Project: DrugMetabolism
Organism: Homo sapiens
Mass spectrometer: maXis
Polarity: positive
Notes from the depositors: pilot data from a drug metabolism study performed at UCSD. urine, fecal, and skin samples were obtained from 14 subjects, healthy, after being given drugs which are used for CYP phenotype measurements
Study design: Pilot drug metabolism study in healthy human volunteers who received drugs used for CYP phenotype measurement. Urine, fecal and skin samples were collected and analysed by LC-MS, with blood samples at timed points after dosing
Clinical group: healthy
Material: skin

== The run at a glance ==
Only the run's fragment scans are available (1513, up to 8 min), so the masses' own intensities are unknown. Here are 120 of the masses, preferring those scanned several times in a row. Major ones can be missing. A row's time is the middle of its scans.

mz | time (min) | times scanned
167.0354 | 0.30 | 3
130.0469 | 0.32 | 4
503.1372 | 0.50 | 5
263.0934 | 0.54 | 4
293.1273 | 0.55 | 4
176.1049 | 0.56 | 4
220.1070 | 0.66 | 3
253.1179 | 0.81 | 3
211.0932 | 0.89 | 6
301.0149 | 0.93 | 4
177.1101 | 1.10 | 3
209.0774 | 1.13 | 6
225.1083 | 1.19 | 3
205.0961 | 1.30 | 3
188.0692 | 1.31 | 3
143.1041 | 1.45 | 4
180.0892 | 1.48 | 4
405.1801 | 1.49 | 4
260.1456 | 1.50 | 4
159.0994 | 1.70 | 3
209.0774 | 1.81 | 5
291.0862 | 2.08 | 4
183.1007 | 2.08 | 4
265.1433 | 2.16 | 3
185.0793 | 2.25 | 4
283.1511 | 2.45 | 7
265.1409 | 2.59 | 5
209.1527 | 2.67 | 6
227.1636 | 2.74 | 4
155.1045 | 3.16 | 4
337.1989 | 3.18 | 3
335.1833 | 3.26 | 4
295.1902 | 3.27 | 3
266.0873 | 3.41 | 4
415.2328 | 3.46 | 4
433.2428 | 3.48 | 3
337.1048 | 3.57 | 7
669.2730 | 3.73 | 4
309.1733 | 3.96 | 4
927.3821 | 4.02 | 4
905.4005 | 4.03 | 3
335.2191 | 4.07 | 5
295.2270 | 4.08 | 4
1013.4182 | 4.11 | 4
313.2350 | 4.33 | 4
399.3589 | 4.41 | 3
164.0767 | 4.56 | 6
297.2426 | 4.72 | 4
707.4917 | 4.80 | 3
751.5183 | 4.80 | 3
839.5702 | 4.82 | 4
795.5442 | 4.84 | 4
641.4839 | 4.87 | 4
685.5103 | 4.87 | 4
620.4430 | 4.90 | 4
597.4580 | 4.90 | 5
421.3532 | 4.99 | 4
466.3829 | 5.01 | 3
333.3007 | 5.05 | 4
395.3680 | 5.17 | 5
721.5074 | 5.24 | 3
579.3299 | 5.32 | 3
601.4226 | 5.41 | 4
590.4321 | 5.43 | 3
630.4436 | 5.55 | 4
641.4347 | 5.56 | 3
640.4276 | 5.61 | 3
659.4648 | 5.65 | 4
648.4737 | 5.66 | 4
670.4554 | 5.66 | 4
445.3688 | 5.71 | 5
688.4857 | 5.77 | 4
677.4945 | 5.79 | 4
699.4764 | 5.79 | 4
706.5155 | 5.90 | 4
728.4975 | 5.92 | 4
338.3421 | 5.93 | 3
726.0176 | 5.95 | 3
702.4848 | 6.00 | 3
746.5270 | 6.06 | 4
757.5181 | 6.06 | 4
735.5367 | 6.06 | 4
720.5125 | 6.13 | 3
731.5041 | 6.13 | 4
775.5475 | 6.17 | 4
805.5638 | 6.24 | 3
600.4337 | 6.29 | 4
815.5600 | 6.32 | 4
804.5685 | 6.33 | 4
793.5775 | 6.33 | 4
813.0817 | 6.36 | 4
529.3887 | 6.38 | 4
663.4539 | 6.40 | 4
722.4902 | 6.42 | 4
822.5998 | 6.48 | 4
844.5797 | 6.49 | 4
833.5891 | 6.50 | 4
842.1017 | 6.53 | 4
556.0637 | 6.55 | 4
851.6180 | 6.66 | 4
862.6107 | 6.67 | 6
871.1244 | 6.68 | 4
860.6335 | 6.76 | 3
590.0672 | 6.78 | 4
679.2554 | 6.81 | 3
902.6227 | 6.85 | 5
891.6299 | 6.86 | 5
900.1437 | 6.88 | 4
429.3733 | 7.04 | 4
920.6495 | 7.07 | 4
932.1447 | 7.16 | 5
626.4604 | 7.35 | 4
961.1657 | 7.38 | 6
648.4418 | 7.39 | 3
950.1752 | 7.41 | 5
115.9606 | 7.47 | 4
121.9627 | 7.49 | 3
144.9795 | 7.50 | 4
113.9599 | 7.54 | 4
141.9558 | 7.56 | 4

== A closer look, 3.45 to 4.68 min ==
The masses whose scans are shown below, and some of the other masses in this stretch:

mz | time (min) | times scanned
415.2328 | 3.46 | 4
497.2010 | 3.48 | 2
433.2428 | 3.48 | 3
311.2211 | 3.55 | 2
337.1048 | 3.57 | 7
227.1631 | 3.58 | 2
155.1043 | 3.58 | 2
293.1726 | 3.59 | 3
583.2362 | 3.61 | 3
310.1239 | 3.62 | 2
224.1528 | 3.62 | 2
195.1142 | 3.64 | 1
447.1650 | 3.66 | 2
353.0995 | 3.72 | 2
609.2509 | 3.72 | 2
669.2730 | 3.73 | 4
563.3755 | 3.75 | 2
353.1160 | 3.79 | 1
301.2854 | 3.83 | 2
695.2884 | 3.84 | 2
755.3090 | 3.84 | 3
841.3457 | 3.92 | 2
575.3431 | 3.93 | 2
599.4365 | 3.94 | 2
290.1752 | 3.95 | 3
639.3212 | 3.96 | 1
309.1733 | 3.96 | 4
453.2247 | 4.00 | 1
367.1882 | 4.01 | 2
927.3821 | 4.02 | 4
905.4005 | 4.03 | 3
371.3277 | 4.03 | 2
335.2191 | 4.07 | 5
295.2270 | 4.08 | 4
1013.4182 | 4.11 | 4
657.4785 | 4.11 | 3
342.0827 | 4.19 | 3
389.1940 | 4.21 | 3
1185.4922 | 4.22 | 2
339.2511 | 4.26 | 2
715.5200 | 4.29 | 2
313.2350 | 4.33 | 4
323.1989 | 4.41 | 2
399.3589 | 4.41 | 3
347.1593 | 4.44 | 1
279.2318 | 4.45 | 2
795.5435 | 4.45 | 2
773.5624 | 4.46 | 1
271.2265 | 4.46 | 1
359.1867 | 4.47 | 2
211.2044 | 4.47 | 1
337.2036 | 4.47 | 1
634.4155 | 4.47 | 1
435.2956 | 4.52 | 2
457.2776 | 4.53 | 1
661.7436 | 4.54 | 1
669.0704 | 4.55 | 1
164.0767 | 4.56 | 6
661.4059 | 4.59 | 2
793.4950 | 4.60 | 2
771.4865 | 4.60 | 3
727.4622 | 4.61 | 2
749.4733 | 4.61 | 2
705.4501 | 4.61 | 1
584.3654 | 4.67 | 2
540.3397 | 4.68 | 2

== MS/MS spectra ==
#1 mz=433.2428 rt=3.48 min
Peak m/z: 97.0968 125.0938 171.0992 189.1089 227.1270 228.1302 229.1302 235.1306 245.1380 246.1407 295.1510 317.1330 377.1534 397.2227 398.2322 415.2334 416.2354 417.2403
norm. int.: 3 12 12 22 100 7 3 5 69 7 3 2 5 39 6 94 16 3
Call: Best ion formula, uncertain: C21H37O9+.
Peaks: m/z 415.2334 C21H35O8+; m/z 397.2227 C21H33O7+; m/z 245.1380 C12H21O5+; m/z 235.1306 C14H19O3+; m/z 227.1270 C12H19O4+; m/z 171.0992 C9H15O3+; m/z 125.0938 C8H13O+

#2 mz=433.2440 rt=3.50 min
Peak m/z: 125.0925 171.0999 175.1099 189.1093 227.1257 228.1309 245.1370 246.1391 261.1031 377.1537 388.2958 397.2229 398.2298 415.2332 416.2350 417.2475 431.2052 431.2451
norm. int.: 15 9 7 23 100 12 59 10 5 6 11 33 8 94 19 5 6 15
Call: Best ion formula, uncertain: C21H37O9+.
Peaks: m/z 415.2332 C21H35O8+; m/z 397.2229 C21H33O7+; m/z 245.1370 C12H21O5+; m/z 227.1257 C12H19O4+; m/z 189.1093 C9H17O4+; m/z 175.1099 C12H15O+; m/z 171.0999 C9H15O3+

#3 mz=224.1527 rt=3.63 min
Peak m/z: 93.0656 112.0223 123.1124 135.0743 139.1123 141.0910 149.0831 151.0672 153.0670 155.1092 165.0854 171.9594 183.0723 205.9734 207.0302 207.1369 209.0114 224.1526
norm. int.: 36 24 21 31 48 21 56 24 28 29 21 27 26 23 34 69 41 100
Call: No confident match or formula.

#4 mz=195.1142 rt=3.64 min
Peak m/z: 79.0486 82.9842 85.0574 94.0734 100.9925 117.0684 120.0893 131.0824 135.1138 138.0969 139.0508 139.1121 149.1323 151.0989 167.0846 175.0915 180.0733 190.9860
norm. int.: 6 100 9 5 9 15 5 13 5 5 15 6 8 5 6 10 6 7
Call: Neutral losses: C4H8 to 139.0508, C6H6 to 117.0684.

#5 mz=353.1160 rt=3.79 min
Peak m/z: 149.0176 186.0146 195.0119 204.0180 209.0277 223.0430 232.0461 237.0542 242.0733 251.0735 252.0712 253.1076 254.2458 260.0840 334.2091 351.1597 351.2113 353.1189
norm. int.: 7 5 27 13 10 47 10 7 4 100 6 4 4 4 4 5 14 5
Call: Reads as calcium adduct ion (CaC16H22N2O3Na+). Confidence 0.59.

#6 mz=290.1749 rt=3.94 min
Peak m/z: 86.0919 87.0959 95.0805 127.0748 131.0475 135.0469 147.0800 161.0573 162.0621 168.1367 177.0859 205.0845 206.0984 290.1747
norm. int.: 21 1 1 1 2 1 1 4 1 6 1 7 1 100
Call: C17H23NO3, seen as [M+H]+. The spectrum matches Tetrahydropiperine, O=C(CCCCc1ccc2c(c1)OCO2)N1CCCCC1 (MSI level 2).
Peaks: m/z 290.1747 C17H24NO3+ (precursor); m/z 205.0845 C12H13O3+ (piece *C(=O)CCCCc1ccc2c(c1)OCO2); m/z 168.1367 C10H18NO+ (piece *CCCCC(=O)N1CCCCC1); m/z 161.0573 C10H9O2+; m/z 147.0800 C10H11O+; m/z 131.0475 C9H7O+

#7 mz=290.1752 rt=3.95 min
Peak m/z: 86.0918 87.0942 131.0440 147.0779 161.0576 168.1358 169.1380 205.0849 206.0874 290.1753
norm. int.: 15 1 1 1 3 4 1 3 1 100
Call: [M+H]+, C17H23NO3, O=C(CCCCc1ccc2c(c1)OCO2)N1CCCCC1, Tetrahydropiperine [level 2]. (Organoheterocyclic compounds > Benzodioxoles).
Peaks: m/z 290.1753 C17H24NO3+ (precursor); m/z 205.0849 C12H13O3+ (piece *C(=O)CCCCc1ccc2c(c1)OCO2); m/z 168.1358 C10H18NO+ (piece *CCCCC(=O)N1CCCCC1); m/z 161.0576 C10H9O2+

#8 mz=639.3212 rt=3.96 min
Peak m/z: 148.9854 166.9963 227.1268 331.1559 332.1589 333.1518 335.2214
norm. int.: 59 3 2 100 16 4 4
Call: The ion is C28H56NaO10S2+. Confidence 0.94.

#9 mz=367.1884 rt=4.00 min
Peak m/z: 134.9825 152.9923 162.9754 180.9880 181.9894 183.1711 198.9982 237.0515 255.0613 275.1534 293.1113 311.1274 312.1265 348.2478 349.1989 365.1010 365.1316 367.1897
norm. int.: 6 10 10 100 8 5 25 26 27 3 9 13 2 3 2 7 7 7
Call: Likely formula C16H31O7P ([M+H]+, ion C16H32O7P+). Confidence 0.90. Likely class: Organic phosphonic acids and derivatives.
Possible structures for C16H31O7P [M+H]+ (probability): 0.07 CCCCOC(=O)CC(C(=O)O)P(=O)(OCCCC)OCCCC (in silico); 0.05 CCCCOC(=O)CC(C(=O)OCCCC)P(=O)(OCC)OCC (in silico); 0.88 none of these
Peaks: m/z 367.1897 C16H32O7P+ (precursor); m/z 311.1274 C12H24O7P+; m/z 293.1113 C12H22O6P+; m/z 255.0613 C8H16O7P+; m/z 237.0515 C8H14O6P+; m/z 198.9982 C4H8O7P+; m/z 180.9880 C4H6O6P+; m/z 134.9825 C3H4O4P+

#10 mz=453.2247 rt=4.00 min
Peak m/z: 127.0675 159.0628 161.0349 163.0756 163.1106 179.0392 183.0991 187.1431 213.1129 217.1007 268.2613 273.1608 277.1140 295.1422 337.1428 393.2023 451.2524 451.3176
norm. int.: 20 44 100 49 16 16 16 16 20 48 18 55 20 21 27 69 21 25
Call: Neutral losses: C2H4O2 to 393.2023, C6H12O6 to 273.1608.

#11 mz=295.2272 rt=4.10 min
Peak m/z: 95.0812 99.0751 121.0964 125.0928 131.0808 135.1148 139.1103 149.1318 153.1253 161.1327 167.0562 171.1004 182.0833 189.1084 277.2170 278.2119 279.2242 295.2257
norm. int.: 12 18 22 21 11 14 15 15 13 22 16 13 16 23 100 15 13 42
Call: The ion is C18H31O3+. Confidence 0.99.
Peaks: m/z 295.2257 C18H31O3+ (precursor); m/z 277.2170 C18H29O2+; m/z 171.1004 C9H15O3+; m/z 161.1327 C12H17+; m/z 153.1253 C10H17O+; m/z 149.1318 C11H17+; m/z 139.1103 C9H15O+; m/z 135.1148 C10H15+

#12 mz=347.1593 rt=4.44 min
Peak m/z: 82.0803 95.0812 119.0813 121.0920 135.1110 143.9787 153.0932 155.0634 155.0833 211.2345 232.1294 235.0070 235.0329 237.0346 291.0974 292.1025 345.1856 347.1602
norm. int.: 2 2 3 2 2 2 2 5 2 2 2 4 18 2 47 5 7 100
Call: Best ion formula, uncertain: C14H29NaO6P+. A better scan would help confirm this. Confidence 0.78.
Peaks: m/z 347.1602 C14H29NaO6P+ (precursor); m/z 291.0974 C10H21NaO6P+; m/z 235.0329 C6H13NaO6P+

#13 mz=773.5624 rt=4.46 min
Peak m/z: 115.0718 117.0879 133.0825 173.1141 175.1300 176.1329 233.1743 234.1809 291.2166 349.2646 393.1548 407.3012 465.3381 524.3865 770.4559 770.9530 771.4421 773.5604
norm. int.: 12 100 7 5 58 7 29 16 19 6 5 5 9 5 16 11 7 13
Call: Best ion formula, uncertain: C39H81O14+. A better scan would help confirm this. Some main peaks are unassigned, so the spectrum may be mixed.

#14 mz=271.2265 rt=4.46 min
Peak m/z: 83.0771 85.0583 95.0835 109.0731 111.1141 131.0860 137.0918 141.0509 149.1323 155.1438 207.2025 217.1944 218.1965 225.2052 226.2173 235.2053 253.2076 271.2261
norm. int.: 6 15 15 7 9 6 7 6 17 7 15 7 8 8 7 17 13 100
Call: Best ion formula, uncertain: C16H31O3+.

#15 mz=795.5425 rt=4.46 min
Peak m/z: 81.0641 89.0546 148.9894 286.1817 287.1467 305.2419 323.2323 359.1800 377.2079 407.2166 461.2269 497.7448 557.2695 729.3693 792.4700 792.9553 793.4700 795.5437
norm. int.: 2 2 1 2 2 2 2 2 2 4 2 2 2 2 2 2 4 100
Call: Best ion formula, uncertain: C39H80NaO14+. Another ion of the same compound would help confirm this.

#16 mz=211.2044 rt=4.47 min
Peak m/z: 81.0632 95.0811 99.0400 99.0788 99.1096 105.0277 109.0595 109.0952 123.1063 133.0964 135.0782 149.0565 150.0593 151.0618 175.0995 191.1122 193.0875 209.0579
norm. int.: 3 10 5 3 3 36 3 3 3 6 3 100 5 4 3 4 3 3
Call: The ion is C14H27O+. A better scan would help confirm this. Some main peaks are unassigned, so the spectrum may be mixed.

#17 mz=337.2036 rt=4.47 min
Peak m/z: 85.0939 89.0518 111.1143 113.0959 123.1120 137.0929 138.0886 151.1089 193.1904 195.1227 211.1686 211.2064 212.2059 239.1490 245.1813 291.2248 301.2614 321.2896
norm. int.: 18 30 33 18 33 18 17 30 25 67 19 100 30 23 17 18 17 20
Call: No confident match or formula.

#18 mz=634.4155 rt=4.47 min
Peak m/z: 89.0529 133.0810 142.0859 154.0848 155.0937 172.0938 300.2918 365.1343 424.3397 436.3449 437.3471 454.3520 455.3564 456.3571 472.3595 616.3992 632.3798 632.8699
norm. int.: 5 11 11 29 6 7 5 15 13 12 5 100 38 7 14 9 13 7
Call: Neutral losses: C6H10O5 to 472.3595, C6H12O6 to 454.3520.

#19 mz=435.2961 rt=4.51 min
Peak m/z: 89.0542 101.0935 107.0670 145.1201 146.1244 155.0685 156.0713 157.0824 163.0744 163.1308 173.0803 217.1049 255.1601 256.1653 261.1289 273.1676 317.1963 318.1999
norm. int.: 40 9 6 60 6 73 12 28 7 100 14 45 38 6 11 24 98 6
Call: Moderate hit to Bis[2-(2-butoxyethoxy)ethyl] hexandioate, CCCCOCCOCCOC(=O)CCCCC(=O)OCCOCCOCCCC; C22H42O8 as [M+H]+. The formula is firmer than the structure.
Peaks: m/z 317.1963 C16H29O6+; m/z 273.1676 C14H25O5+; m/z 217.1049 C10H17O5+; m/z 173.0803 C8H13O4+; m/z 163.1308 C8H19O3+; m/z 155.0685 C8H11O3+; m/z 145.1201 C8H17O2+

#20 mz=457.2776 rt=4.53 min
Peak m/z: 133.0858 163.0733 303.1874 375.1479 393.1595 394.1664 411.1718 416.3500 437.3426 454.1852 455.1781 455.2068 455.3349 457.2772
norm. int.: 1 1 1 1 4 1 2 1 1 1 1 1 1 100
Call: Comes out with scan 19, and the two masses fit one molecule, C22H42O8, as [M+H]+ there and [M+Na]+ here. So this ion is probably C22H42NaO8+.

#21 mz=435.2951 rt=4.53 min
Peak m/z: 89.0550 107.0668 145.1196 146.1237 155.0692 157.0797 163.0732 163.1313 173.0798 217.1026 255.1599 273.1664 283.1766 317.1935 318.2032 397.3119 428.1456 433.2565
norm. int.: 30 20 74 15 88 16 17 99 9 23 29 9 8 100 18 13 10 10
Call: Tentatively Bis[2-(2-butoxyethoxy)ethyl] hexandioate, CCCCOCCOCCOC(=O)CCCCC(=O)OCCOCCOCCCC or a related isomer (C22H42O8, [M+H]+). A better scan would help confirm this. Confidence 0.51.
Possible structures for C22H42O8 [M+H]+ (probability): 0.17 Bis[2-(2-butoxyethoxy)ethyl] hexandioate, CCCCOCCOCCOC(=O)CCCCC(=O)OCCOCCOCCCC; 0.07 CCCCCCCCCCCC(=O)OCC(O)C1OCC(OCCO)C1OCCO; 0.07 CCCCOCCOCCOC(=O)C(CCCC(=O)O)CCOCCOCCCC; 0.05 CCCCOCCOCCOC(=O)CCCC(CCOCCOCCCC)C(=O)O; 0.03 bis[2-[2-(2-methylpropoxy)ethoxy]ethyl] hexanedioate, CC(C)COCCOCCOC(=O)CCCCC(=O)OCCOCCOCC(C)C; 0.61 none of these
Peaks: m/z 317.1935 C16H29O6+; m/z 283.1766 C12H27O7+; m/z 273.1664 C14H25O5+; m/z 173.0798 C8H13O4+; m/z 163.1313 C8H19O3+; m/z 163.0732 C10H11O2+; m/z 155.0692 C8H11O3+

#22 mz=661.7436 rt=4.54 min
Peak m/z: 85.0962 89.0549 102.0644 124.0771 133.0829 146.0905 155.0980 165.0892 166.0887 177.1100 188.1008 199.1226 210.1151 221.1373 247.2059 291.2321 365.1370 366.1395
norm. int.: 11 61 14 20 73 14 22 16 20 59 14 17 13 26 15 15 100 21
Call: Low-mass fragments fit 146.0905 C5H12N3O2+, 102.0644 C3H8N3O+.

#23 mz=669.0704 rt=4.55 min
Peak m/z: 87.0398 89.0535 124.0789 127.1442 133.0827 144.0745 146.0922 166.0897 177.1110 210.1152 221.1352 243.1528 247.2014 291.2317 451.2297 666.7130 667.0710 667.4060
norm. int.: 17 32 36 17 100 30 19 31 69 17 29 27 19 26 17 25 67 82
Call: Low-mass fragments fit 144.0745 C5H10N3O2+.

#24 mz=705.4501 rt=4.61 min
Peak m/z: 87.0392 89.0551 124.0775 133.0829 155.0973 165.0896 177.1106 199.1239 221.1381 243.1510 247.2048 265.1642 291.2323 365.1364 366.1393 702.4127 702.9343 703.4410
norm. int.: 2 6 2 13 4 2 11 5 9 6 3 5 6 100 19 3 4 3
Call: Best ion formula, uncertain: C36H65O13+. Confidence 0.54.
Possible structures for C36H64O13 [M+H]+ (probability): 0.10 CC(C)(C)CC(C)(C)c1ccc(OCCOCCOCCOCCOCCOCCOCCOCCOCCOCCOCC(=O)O)cc1; 0.08 CCCCCCCCCc1ccc(OCCOCCOCCOCCOCCOCCOCCOCCOCCOCCOC(=O)O)cc1 (in silico); 0.82 none of these
Peaks: m/z 365.1364 C22H21O5+; m/z 291.2323 C19H31O2+; m/z 265.1642 C12H25O6+; m/z 221.1381 C10H21O5+; m/z 177.1106 C8H17O4+

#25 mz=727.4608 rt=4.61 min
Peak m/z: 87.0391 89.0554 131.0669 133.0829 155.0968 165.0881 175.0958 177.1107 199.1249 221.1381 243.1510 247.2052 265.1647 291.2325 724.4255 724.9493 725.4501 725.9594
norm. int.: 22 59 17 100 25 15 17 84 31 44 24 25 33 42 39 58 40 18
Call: Best ion formula, uncertain: C37H68NaO12+. The call may need more than this one scan.

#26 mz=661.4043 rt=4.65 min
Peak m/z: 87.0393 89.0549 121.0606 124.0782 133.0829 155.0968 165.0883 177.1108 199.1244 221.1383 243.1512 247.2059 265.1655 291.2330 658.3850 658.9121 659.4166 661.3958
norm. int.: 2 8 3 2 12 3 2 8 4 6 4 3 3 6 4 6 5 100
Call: Unassigned.

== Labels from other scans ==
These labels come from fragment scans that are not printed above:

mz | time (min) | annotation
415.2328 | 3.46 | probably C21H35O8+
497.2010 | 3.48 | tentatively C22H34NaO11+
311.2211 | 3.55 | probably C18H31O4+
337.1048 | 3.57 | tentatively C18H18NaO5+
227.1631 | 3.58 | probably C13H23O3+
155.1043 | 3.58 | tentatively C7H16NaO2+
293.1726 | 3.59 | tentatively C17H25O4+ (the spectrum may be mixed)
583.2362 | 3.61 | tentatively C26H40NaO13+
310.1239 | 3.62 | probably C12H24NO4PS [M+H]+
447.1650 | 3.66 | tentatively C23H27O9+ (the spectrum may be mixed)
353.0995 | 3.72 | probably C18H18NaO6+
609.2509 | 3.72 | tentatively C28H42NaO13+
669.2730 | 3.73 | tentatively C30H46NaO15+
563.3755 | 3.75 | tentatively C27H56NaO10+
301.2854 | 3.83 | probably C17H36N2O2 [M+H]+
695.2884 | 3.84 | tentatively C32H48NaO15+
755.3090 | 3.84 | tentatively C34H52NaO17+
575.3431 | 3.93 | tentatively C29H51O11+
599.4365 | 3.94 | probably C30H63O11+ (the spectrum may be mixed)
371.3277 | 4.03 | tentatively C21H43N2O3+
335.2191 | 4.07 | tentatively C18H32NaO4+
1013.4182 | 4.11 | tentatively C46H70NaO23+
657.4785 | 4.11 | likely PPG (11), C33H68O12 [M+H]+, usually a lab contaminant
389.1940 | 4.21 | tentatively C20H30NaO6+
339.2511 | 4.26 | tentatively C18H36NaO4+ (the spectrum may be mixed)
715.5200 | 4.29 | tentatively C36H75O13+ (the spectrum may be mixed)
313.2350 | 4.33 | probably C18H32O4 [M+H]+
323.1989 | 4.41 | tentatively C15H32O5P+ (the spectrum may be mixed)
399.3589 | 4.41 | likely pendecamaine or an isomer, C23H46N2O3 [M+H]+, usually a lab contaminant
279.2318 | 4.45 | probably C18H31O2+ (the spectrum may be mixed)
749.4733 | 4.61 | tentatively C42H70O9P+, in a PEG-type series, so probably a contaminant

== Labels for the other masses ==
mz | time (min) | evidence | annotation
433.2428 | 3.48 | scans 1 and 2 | tentatively C21H37O9+
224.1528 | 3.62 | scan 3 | unknown
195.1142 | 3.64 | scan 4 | unknown
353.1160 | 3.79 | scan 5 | probably a calcium adduct ion
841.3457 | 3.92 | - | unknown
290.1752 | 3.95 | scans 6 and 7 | putatively Tetrahydropiperine, C17H23NO3 [M+H]+
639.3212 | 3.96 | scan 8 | C28H56NaO10S2+
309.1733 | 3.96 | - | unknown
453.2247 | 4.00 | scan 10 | unknown
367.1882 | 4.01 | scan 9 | probably C16H31O7P [M+H]+
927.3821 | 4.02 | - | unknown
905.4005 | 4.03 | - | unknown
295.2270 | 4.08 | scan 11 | C18H31O3+
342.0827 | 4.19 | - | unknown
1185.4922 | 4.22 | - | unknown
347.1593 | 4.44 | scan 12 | tentatively C14H29NaO6P+
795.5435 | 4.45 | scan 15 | tentatively C39H80NaO14+
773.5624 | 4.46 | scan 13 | tentatively C39H81O14+ (the spectrum may be mixed)
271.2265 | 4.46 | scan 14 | tentatively C16H31O3+
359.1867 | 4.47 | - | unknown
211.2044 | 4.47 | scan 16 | probably C14H27O+ (the spectrum may be mixed)
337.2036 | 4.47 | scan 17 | unknown
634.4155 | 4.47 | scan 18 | unknown
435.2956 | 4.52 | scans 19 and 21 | tentatively Bis[2-(2-butoxyethoxy)ethyl] hexandioate or an isomer, C22H42O8 [M+H]+, usually a lab contaminant
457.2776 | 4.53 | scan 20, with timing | probably [M+Na]+ of the molecule that gives 435.2956 (tentatively Bis[2-(2-butoxyethoxy)ethyl] hexandioate or an isomer), usually a lab contaminant
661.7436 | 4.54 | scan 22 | unknown
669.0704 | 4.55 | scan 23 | unknown
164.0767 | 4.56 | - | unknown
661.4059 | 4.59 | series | probably an ethoxylated polymer, in a series 44.026 Da apart in neutral mass
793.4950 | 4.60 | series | probably an ethoxylated polymer, in a series 44.026 Da apart in neutral mass
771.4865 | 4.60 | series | probably an ethoxylated polymer, in a series 44.026 Da apart in neutral mass
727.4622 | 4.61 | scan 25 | tentatively C37H68NaO12+, in a PEG-type series, so probably a contaminant
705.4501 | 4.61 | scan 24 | tentatively C36H65O13+, in a PEG-type series, so probably a contaminant
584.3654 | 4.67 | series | probably an ethoxylated polymer, in a series 44.026 Da apart in neutral mass
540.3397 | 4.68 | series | probably an ethoxylated polymer, in a series 44.026 Da apart in neutral mass

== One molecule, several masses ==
- At 4.52 min, 2 masses probably come from one molecule, tentatively Bis[2-(2-butoxyethoxy)ethyl] hexandioate or an isomer (C22H42O8), usually a lab contaminant: 435.2956 [M+H]+ and 457.2776 [M+Na]+.